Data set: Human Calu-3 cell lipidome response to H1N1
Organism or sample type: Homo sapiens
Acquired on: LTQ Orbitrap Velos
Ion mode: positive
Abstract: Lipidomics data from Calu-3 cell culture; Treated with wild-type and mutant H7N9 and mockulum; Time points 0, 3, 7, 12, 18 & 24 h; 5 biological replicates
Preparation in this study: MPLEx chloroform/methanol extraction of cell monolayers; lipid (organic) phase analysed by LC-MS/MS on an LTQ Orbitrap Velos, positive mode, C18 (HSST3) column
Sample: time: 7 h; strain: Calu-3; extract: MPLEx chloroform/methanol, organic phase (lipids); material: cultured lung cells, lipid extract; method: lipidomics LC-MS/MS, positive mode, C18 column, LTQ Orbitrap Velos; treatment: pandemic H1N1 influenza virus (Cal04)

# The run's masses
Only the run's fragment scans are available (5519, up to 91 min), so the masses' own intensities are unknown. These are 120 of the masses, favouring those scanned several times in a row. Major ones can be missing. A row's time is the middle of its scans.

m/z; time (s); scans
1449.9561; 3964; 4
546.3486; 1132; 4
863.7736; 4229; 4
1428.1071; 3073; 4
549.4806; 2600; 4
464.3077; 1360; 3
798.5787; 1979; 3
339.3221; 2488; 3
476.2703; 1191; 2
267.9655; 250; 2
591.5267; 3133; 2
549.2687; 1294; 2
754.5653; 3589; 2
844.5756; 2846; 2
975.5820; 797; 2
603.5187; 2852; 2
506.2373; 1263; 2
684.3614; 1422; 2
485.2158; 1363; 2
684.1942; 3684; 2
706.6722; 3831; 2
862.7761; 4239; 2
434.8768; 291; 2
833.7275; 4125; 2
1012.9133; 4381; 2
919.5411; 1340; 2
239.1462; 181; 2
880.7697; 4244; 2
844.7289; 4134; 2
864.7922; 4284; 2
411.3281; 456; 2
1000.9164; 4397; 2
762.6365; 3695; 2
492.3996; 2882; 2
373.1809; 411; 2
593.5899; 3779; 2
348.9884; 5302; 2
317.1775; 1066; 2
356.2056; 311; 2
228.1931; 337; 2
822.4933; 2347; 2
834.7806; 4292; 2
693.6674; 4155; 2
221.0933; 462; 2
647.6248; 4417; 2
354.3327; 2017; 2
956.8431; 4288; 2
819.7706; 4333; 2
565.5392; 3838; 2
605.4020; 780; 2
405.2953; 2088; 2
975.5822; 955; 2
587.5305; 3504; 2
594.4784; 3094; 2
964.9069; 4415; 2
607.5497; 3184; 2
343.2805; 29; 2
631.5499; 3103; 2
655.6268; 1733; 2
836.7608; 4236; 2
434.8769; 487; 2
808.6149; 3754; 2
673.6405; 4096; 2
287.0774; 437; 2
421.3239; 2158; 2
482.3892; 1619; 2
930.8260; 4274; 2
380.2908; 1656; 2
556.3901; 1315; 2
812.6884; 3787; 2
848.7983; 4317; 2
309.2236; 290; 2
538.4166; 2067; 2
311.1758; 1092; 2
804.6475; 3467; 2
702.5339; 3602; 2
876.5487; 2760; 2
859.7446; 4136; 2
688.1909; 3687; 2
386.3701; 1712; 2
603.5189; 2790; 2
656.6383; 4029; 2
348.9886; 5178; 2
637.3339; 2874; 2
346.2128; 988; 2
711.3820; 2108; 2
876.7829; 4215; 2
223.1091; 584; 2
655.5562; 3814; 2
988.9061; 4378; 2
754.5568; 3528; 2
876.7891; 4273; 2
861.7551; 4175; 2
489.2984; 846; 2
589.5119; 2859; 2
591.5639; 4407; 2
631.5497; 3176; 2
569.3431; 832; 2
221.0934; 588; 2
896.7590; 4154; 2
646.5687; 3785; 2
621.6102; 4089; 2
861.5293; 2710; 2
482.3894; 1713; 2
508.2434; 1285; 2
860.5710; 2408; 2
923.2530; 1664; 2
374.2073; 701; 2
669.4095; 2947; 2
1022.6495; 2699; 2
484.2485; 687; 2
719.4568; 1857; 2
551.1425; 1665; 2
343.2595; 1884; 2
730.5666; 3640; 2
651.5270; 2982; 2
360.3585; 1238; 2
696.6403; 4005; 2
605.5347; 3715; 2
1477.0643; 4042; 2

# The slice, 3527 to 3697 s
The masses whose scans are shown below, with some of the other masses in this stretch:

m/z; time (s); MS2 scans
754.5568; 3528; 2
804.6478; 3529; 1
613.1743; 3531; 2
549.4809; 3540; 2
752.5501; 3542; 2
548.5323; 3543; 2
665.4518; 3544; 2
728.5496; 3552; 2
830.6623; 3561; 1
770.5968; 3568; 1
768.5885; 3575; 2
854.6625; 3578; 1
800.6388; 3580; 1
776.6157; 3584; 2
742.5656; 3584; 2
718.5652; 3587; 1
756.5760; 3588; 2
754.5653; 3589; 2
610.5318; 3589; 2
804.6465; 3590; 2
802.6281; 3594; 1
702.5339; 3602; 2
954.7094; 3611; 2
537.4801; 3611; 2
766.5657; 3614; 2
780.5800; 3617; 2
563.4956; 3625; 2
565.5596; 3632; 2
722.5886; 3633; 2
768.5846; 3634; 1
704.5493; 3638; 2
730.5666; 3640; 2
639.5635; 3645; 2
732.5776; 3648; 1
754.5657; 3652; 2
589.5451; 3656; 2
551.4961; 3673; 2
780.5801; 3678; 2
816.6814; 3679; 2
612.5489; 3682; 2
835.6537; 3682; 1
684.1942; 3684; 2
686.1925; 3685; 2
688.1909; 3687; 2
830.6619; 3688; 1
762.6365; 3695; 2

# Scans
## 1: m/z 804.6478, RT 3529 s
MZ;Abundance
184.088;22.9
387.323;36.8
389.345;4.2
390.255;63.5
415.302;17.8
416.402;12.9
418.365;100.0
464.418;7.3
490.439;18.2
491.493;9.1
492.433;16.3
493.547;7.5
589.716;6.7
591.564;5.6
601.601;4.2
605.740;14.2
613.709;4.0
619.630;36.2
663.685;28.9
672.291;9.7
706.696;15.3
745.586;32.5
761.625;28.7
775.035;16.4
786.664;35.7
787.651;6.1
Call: Ion C45H91NO8P+, likely [M+H]+ of C45H90NO8P; structure open. This scan alone may not settle the call. Confidence 0.72.
Peak assignments:
  490.439 = C28H61NO3P+
  415.302 = C30H39O+

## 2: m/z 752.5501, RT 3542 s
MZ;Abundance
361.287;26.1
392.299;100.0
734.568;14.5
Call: Tentative formulas, best first: C39H78NO12+ 0.08. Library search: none.

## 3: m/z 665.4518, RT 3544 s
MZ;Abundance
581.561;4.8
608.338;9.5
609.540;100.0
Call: Tentative composition C42H64O4P+. What was isolated is the M+2 isotope of that ion.

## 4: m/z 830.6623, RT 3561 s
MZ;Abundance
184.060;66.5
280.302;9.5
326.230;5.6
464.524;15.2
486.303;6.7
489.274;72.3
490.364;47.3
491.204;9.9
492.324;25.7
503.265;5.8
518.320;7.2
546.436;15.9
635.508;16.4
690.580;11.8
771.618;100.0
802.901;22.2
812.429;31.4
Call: [M+H]+ of PC 39:1, C47H92NO8P. This scan alone may not settle the call. Confidence 0.93.
Peak assignments:
  690.580 = C39H81NO6P+
  490.364 = C26H53NO5P+
  184.060 = C8H10NO4+

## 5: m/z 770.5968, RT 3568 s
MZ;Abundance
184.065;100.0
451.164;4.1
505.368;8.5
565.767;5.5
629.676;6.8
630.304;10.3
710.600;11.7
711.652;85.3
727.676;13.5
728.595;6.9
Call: Tentative composition C44H83NO7P+. What was isolated is the M+2 isotope of that ion. Confidence 0.56.

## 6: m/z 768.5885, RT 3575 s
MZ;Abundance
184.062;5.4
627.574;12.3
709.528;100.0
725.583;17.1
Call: Tentative composition C42H84NNaO7P+. This scan alone may not settle the call. Much of the strong signal is not assigned to this ion.

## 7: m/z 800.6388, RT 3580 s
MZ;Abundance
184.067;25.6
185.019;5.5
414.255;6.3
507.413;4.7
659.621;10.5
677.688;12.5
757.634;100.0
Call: Mass differences fit HNCO to 757.634, C2H8NO4P to 659.621. No confident formula. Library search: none.

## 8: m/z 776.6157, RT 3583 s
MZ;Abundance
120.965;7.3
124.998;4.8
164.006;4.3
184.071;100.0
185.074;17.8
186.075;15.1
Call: Tentative composition C43H87NO8P+.

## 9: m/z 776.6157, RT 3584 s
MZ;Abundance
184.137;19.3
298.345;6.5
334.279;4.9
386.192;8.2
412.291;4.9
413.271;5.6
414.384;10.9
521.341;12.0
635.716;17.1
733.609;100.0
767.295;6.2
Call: Likely the lipid PC 35:0 (C43H86NO8P, [M+H]+). This scan alone may not settle the call. Confidence 0.80.
Peak assignments:
  733.609 = C42H86O7P+ loss of HNCO
  413.271 = C26H37O4+

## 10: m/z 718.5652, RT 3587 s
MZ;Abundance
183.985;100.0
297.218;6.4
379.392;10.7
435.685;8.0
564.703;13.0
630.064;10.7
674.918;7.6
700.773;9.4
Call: Tentative composition C40H79NO7P+. What was isolated is the M+2 isotope of that ion.

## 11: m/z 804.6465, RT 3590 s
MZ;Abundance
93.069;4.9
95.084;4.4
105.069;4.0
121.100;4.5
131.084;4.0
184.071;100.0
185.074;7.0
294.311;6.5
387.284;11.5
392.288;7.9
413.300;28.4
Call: Tentative composition C45H91NO8P+. This scan alone may not settle the call.

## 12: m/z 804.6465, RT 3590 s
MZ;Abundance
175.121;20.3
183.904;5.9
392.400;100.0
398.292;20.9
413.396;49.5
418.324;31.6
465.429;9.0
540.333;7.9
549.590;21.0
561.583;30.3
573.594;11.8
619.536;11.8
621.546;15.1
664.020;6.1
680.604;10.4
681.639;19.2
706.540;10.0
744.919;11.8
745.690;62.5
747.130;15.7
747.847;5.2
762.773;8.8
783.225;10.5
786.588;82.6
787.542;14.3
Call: Tentative composition C45H91NO8P+. This scan alone may not settle the call.

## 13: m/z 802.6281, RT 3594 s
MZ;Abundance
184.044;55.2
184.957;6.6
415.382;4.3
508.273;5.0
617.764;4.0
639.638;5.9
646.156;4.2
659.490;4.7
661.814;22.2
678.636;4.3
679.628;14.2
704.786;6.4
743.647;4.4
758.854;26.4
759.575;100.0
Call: A weak lead: PC 37:1, C45H88NO8P, [M+H]+. This scan alone may not settle the call. Confidence 0.60.
Peak assignments:
  678.636 = C43H84NO4+

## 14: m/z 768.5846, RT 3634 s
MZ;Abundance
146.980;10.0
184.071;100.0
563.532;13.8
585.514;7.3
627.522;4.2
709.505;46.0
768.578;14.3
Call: Tentative composition C42H84NNaO7P+. Confidence 0.72. Likely class: Glycerophospholipids.

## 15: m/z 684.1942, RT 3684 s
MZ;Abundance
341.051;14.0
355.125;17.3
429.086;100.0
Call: Reads as siloxane background ion. This scan alone may not settle the call. Confidence 0.93.

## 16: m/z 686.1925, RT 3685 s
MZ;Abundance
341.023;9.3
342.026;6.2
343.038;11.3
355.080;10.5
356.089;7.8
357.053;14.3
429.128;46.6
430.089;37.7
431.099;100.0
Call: Tentative composition C29H36NO18+. This scan alone may not settle the call. Confidence 0.80.
Peak assignments:
  431.099 = C21H19O10+
  430.089 = C21H18O10+•
  429.128 = C18H23NO11+•
  355.080 = C19H15O7+

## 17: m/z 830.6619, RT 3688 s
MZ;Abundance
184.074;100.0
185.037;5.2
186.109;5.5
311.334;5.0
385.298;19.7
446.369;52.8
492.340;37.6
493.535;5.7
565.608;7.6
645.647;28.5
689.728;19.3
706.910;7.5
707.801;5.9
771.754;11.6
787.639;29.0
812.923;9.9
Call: Fragments are those of a phosphatidylcholine. Mass fits PC 39:1, C47H92NO8P, as [M+H]+.
Peak assignments:
  493.535 = C34H69O+
  385.298 = C25H39NO2+•
  185.037 = C8H10O3P+
  184.074 = C5H15NO4P+

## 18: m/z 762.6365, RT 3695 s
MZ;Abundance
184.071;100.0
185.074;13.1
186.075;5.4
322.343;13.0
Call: The ion is C43H89NO7P+. This scan alone may not settle the call.

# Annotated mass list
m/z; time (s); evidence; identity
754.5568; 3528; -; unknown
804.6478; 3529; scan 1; probably C45H90NO8P [M+H]+
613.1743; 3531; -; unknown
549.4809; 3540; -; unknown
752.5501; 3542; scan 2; unknown
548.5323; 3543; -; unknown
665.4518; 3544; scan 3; perhaps an isotope peak of C42H64O4P+
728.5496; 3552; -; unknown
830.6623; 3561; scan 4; likely PC 39:1, C47H92NO8P [M+H]+
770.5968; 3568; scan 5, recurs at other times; perhaps an isotope peak of C44H83NO7P+ (perhaps background, or a peak's tail)
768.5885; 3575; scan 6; tentatively C42H84NNaO7P+ (the spectrum may be mixed)
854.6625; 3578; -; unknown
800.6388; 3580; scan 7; unknown
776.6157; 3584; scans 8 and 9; likely PC 35:0, C43H86NO8P [M+H]+
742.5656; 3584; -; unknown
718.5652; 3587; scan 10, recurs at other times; perhaps an isotope peak of C40H79NO7P+ (perhaps background, or a peak's tail)
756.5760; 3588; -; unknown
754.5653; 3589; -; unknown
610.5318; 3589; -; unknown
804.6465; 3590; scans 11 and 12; tentatively C45H91NO8P+
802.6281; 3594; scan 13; tentatively PC 37:1, C45H88NO8P [M+H]+
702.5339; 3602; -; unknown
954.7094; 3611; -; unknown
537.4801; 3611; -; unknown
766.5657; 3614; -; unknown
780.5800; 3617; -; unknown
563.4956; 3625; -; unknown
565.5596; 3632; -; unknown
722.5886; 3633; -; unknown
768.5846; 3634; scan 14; tentatively C42H84NNaO7P+
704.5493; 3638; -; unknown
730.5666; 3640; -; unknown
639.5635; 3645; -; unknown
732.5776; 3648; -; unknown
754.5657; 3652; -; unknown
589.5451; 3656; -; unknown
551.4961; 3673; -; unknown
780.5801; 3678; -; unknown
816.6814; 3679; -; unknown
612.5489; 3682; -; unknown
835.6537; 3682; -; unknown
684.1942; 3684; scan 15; probably a siloxane background ion
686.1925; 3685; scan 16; tentatively C29H36NO18+
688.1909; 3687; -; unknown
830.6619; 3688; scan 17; PC 39:1, C47H92NO8P [M+H]+
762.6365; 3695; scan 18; probably C43H89NO7P+